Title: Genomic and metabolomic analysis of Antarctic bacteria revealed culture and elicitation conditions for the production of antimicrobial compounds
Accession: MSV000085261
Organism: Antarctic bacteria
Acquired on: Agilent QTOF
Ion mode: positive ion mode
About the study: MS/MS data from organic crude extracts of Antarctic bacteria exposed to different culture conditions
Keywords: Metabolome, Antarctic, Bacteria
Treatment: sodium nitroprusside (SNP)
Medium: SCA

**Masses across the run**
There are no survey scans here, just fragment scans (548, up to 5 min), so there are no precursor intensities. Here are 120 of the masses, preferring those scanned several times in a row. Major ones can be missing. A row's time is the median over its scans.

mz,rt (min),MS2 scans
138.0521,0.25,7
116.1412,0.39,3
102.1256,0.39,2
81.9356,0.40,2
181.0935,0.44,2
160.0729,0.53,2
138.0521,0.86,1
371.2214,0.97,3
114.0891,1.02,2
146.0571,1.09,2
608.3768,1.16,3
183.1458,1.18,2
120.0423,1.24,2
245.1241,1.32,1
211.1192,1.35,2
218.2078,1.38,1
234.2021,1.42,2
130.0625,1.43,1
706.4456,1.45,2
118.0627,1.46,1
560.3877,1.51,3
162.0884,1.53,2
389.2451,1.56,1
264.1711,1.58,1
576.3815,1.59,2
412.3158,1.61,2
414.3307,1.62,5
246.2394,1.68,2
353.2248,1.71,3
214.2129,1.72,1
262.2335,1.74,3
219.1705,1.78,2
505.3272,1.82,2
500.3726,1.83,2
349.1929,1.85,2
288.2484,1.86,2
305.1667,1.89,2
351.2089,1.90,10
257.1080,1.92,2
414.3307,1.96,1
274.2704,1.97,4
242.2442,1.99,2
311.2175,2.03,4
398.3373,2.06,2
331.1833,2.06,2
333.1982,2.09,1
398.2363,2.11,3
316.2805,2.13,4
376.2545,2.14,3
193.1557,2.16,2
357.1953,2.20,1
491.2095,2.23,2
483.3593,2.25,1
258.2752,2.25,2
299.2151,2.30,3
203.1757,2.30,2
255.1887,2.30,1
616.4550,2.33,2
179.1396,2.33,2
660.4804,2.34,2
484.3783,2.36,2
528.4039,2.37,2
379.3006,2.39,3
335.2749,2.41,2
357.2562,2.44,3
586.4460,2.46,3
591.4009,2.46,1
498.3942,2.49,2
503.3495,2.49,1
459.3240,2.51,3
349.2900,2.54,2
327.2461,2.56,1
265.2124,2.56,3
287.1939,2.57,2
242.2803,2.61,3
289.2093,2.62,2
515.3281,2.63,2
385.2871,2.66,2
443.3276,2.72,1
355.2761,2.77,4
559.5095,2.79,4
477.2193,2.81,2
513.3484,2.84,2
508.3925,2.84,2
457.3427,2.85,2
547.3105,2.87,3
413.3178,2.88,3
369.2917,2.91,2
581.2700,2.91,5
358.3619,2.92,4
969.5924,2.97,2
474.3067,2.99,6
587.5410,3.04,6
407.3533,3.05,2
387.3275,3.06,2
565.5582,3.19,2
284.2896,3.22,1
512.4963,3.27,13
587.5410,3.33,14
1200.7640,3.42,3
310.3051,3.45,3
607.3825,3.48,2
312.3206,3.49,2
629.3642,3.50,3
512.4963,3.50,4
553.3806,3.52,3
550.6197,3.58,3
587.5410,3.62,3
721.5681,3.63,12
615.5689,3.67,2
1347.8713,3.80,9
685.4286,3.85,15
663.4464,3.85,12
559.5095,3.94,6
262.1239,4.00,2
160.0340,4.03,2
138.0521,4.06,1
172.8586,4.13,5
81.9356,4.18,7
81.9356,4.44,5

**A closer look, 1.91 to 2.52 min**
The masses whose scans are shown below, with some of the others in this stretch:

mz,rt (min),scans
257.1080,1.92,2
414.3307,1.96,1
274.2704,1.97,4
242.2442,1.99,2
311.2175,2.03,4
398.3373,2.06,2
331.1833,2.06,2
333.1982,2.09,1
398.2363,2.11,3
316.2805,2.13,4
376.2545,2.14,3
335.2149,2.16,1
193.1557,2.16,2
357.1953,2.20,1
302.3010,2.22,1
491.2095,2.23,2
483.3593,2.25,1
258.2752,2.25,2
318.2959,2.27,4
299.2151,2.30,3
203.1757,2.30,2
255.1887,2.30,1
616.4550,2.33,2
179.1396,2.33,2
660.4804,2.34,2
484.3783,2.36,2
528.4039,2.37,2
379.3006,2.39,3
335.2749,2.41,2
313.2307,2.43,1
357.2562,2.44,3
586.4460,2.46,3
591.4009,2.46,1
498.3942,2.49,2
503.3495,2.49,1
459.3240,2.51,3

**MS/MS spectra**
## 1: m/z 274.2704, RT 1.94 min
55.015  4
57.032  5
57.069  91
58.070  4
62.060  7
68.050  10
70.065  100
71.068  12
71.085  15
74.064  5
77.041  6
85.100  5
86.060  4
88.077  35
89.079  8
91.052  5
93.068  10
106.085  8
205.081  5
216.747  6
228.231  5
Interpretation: Composition C16H36NO2+; not identified further. (p = 0.99).
Peak formulas, by exact mass:
228.231 C14H30NO+
85.100 C6H13+
71.085 C5H11+
57.069 C4H9+
57.032 C3H5O+

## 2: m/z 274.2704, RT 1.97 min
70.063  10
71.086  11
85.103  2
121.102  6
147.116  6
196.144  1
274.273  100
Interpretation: Composition C16H36NO2+; not identified further. A better scan would help confirm this.

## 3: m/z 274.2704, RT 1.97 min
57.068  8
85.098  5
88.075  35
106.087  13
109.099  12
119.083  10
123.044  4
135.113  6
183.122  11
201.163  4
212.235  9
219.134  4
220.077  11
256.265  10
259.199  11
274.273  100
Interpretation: Likely formula C16H35NO2 ([M+H]+, ion C16H36NO2+). A better scan would help confirm this. (p = 0.89).
Peak formulas, by exact mass:
274.273 precursor
256.265 C16H34NO+
212.235 C14H30N+
109.099 C8H13+
106.087 C4H12NO2+
88.075 C4H10NO+
57.068 C4H9+
Chance of each structure:
0.32 Lauryldiethanolamine, CCCCCCCCCCCCN(CCO)CCO as [M+H]+
0.05 Palmitic acid, CCCCCCCCCCCCCCCC(=O)O as [M+NH4]+
0.63 none of these

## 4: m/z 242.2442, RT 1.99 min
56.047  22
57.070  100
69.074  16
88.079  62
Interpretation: Best ion formula, uncertain: C15H32NO+. A better scan would help confirm this. (p = 0.87).
Peak formulas, by exact mass:
57.070 C4H9+

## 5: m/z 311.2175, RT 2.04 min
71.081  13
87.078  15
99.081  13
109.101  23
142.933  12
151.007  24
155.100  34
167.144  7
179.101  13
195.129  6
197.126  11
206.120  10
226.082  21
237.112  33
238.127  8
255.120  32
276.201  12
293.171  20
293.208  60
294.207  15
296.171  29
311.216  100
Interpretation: Neutral losses: H2O to 293.208. Low-mass fragments fit 167.144 C11H19O+.

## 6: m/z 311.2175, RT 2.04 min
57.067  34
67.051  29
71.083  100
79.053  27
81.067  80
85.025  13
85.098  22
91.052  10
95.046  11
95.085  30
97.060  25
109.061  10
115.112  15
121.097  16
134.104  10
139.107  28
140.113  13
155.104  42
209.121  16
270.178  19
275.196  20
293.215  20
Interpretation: Composition C18H31O4+; not identified further. A better scan would help confirm this. Much of the strong signal is not assigned to this ion.

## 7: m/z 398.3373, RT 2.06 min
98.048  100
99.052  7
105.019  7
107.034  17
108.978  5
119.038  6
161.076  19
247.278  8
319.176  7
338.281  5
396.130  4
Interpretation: Best ion formula, uncertain: C27H44NO+. A better scan would help confirm this.

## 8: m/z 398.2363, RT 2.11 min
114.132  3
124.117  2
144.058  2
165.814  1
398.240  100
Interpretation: Best ion formula, uncertain: C21H33N3NaO3+. Another ion of the same compound would help confirm this.

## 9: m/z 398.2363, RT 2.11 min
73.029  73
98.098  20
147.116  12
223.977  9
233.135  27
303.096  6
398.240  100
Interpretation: [M+Na]+ of C21H33N3O3; best candidate, uncertain: CC(C)(C)C(=O)Nc1cc(NC(=O)C(C)(C)C)cc(NC(=O)C(C)(C)C)c1. Another ion of the same compound would help confirm this. (p = 0.59).
Peak formulas, by exact mass:
398.240 precursor
147.116 C11H15+
73.029 C3H5O2+

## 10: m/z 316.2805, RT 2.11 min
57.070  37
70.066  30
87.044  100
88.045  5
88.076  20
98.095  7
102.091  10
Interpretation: Best ion formula, uncertain: C18H38NO3+. A better scan would help confirm this. (p = 0.85).
Peak formulas, by exact mass:
102.091 C5H12NO+
98.095 C6H12N+
88.076 C4H10NO+
87.044 C4H7O2+
70.066 C4H8N+
57.070 C4H9+

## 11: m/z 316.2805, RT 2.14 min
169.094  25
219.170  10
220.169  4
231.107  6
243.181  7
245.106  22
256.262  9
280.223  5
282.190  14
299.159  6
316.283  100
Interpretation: Composition C18H38NO3+; not identified further. A better scan would help confirm this.

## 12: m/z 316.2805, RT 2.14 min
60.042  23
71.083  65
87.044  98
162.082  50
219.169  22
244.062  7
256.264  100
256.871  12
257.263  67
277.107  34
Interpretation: Composition C18H38NO3+; not identified further. A better scan would help confirm this. Much of the strong signal is not assigned to this ion.

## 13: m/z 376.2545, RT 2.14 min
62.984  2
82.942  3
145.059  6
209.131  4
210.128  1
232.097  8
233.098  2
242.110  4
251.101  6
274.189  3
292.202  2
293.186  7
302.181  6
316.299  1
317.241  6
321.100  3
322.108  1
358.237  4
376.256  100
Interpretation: Appears at about the same time as scan 9, and the two masses fit one molecule, C21H33N3O3, as [M+Na]+ there and [M+H]+ here. The ion is then C21H34N3O3+.

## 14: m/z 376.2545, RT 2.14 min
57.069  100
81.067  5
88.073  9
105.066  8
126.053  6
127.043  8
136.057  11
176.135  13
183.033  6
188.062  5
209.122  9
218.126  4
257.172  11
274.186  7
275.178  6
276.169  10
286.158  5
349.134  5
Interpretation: Appears at about the same time as scan 9, and together they fit one molecule, C21H33N3O3, as [M+Na]+ there and [M+H]+ here. [M+H]+ of C21H33N3O3; best candidate, uncertain: CC(C)(C)C(=O)Nc1cc(NC(=O)C(C)(C)C)cc(NC(=O)C(C)(C)C)c1. A better scan would help confirm this. (p = 0.60).
Peak formulas, by exact mass:
276.169 C15H22N3O2+
218.126 C12H16N3O+
105.066 C3H9N2O2+
57.069 C4H9+
Chance of each structure for C21H33N3O3 [M+H]+:
0.60 CC(C)(C)C(=O)Nc1cc(NC(=O)C(C)(C)C)cc(NC(=O)C(C)(C)C)c1
0.40 none of these

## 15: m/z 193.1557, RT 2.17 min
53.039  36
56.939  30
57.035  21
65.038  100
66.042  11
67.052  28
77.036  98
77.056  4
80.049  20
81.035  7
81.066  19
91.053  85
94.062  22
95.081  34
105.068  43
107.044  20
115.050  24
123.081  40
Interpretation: Best ion formula, uncertain: C11H22NaO+.

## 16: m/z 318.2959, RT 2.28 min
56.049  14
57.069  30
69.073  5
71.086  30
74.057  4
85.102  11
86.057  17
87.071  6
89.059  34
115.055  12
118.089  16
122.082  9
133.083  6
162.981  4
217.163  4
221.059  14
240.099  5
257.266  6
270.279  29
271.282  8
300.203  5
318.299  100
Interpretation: Best ion formula, uncertain: C18H40NO3+. A better scan would help confirm this. (p = 0.77).
Peak formulas, by exact mass:
318.299 precursor
270.279 C17H36NO+
85.102 C6H13+
71.086 C5H11+
57.069 C4H9+
56.049 C3H6N+

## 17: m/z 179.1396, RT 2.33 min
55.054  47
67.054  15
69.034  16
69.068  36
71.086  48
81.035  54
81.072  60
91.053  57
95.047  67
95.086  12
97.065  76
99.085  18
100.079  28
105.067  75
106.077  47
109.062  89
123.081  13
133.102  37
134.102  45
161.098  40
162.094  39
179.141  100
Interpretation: Low-mass fragments fit 71.086 C5H11+, 69.068 C5H9+, 55.054 C4H7+.

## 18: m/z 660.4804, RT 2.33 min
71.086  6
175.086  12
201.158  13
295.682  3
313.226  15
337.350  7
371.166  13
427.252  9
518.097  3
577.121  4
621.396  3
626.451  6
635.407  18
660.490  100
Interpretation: Best ion formula, uncertain: C32H70NO12+. A better scan would help confirm this.

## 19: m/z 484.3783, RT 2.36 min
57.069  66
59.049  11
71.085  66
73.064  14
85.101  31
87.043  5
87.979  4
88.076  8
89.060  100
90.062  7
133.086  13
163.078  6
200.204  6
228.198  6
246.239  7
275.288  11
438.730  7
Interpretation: Tentatively CCCCCCCCCCOCCOCCOCCOCCOCCOCCOCCO or a related isomer (C24H50O8, [M+NH4]+). (p = 0.66). Likely class: Organooxygen compounds.
Peak formulas, by exact mass:
133.086 C6H13O3+
89.060 C4H9O2+
87.043 C4H7O2+
85.101 C6H13+
73.064 C4H9O+
71.085 C5H11+
59.049 C3H7O+
57.069 C4H9+

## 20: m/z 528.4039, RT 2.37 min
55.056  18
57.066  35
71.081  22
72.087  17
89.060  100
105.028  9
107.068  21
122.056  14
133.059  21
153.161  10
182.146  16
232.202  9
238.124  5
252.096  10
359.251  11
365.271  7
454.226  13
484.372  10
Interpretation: Best ion formula, uncertain: C26H58NO9+. A better scan would help confirm this. Much of the strong signal is not assigned to this ion.

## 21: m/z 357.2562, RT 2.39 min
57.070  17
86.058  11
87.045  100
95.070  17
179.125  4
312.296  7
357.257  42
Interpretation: Likely formula C18H38O5 ([M+Na]+, ion C18H38NaO5+). (p = 0.90). Likely class: Organooxygen compounds. Another ion of the same compound would help confirm this.
Peak formulas, by exact mass:
357.257 precursor
87.045 C4H7O2+
57.070 C4H9+

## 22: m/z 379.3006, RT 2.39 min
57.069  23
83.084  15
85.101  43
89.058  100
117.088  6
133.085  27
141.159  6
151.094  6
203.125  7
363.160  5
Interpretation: Tentatively 2-[2-[2-[2-(2-decoxyethoxy)ethoxy]ethoxy]ethoxy]ethanol, CCCCCCCCCCOCCOCCOCCOCCOCCO or a related isomer (C20H42O6, [M+H]+). (p = 0.61). Likely class: Organooxygen compounds.
Peak formulas, by exact mass:
133.085 C6H13O3+
89.058 C4H9O2+
85.101 C6H13+
57.069 C4H9+

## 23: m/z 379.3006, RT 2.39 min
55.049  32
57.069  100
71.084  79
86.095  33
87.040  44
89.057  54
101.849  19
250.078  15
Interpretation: Low-mass fragments fit 86.095 C5H12N+, 57.069 C4H9+. Commonly read as 86.095 (leucine or isoleucine immonium), though other structures fit.

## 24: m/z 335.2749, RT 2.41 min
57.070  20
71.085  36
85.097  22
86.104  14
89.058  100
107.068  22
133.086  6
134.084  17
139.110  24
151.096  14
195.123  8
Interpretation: Appears at about the same time as scan 21, and together they fit one molecule, C18H38O5, as [M+Na]+ there and [M+H]+ here. Tentatively 2-[2-[2-(2-decoxyethoxy)ethoxy]ethoxy]ethanol, CCCCCCCCCCOCCOCCOCCOCCO or a related isomer (C18H38O5, [M+H]+). (p = 0.67). Likely class: Organooxygen compounds.
Peak formulas, by exact mass:
195.123 C8H19O5+
151.096 C6H15O4+
139.110 C9H15O+
71.085 C5H11+
57.070 C4H9+

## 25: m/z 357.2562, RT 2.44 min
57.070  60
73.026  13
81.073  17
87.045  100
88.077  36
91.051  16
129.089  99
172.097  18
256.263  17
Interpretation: Comes out with scan 24, and the two masses fit one molecule, C18H38O5, as [M+H]+ there and [M+Na]+ here. So this ion is probably C18H38NaO5+.

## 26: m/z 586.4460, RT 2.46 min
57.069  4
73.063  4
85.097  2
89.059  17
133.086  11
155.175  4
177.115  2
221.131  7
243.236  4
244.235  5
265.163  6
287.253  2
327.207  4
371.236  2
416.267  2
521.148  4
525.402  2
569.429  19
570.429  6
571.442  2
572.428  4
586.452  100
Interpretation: Likely formula C29H60O10 ([M+NH4]+, ion C29H64NO10+). A better scan would help confirm this. (p = 0.74).
Peak formulas, by exact mass:
586.452 precursor
569.429 C29H61O10+
525.402 C27H57O9+
265.163 C12H25O6+
221.131 C17H17+
133.086 C6H13O3+
89.059 C4H9O2+
73.063 C4H9O+
57.069 C4H9+
Chance of each structure for C29H60O10 [M+NH4]+:
0.36 CCCCCCCCCCCOCCOCCOCCOCCOCCOCCOCCOCCOCCO
0.05 CCCCCCCCCCCCCOCOCOCCOCCOCCOCCOCCOCCOCCO
0.04 CCCCCCOCCOCCOCCOCCOCCOCCOCCOCCOCCOCCCCC
0.55 none of these

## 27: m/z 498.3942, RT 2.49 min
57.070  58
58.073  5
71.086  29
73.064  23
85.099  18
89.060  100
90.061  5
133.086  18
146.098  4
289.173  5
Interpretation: Tentatively CCCCCCCCCCCOCCOCCOCCOCCOCCOCCOCCO or a related isomer (C25H52O8, [M+NH4]+). (p = 0.56). Likely class: Organooxygen compounds.
Peak formulas, by exact mass:
133.086 C6H13O3+
89.060 C4H9O2+
73.064 C4H9O+
71.086 C5H11+
57.070 C4H9+

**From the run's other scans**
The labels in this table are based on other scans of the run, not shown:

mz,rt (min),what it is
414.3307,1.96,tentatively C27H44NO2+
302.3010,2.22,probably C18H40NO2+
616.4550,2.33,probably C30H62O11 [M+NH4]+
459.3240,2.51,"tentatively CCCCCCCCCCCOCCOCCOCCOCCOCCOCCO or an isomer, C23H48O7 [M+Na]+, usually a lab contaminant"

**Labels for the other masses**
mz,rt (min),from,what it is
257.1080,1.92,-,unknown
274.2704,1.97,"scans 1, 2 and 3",probably C16H35NO2 [M+H]+
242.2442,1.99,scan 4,tentatively C15H32NO+
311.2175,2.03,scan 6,probably C18H31O4+ (the spectrum may be mixed)
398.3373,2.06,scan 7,tentatively C27H44NO+
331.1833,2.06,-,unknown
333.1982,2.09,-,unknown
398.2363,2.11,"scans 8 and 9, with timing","probably [M+Na]+ of the molecule that gives 376.2545 (C21H33N3O3), usually a lab contaminant"
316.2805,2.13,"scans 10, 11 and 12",tentatively C18H38NO3+
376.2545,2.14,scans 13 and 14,"tentatively CC(C)(C)C(=O)Nc1cc(NC(=O)C(C)(C)C)cc(NC(=O)C(C)(C)C)c1, C21H33N3O3 [M+H]+, usually a lab contaminant"
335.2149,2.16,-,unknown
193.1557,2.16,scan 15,tentatively C11H22NaO+
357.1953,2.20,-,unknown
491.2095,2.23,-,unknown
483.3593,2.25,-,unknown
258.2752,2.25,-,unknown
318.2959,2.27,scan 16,tentatively C18H40NO3+
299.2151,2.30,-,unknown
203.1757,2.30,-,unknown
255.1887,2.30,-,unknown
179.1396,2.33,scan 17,unknown
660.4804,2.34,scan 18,tentatively C32H70NO12+
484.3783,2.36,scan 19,"tentatively CCCCCCCCCCOCCOCCOCCOCCOCCOCCOCCO or an isomer, C24H50O8 [M+NH4]+, usually a lab contaminant"
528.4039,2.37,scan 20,tentatively C26H58NO9+ (the spectrum may be mixed)
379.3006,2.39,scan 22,"tentatively 2-[2-[2-[2-(2-decoxyethoxy)ethoxy]ethoxy]ethoxy]ethanol or an isomer, C20H42O6 [M+H]+, usually a lab contaminant"
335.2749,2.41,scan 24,"tentatively 2-[2-[2-(2-decoxyethoxy)ethoxy]ethoxy]ethanol or an isomer, C18H38O5 [M+H]+, usually a lab contaminant"
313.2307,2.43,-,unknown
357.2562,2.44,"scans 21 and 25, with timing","probably [M+Na]+ of the molecule that gives 335.2749 (C18H38O5), usually a lab contaminant"
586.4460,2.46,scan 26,probably C29H60O10 [M+NH4]+
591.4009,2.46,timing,probably [M+Na]+ of the molecule that gives 586.4460 (C29H60O10)
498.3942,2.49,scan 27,"tentatively CCCCCCCCCCCOCCOCCOCCOCCOCCOCCOCCO or an isomer, C25H52O8 [M+NH4]+, usually a lab contaminant"
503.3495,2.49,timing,"probably [M+Na]+ of the molecule that gives 498.3942 (tentatively CCCCCCCCCCCOCCOCCOCCOCCOCCOCCOCCO or an isomer), usually a lab contaminant"

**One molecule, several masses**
- At 2.14 min, 2 masses probably come from one molecule, tentatively CC(C)(C)C(=O)Nc1cc(NC(=O)C(C)(C)C)cc(NC(=O)C(C)(C)C)c1 (C21H33N3O3), usually a lab contaminant: 376.2545 [M+H]+ and 398.2363 [M+Na]+.
- At 2.41 min, 2 masses probably come from one molecule, tentatively 2-[2-[2-(2-decoxyethoxy)ethoxy]ethoxy]ethanol or an isomer (C18H38O5), usually a lab contaminant: 335.2749 [M+H]+ and 357.2562 [M+Na]+.
- At 2.46 min, 2 masses probably come from one molecule, C29H60O10: 586.4460 [M+NH4]+ and 591.4009 [M+Na]+.
- At 2.49 min, 2 masses probably come from one molecule, tentatively CCCCCCCCCCCOCCOCCOCCOCCOCCOCCOCCO or an isomer (C25H52O8), usually a lab contaminant: 498.3942 [M+NH4]+ and 503.3495 [M+Na]+.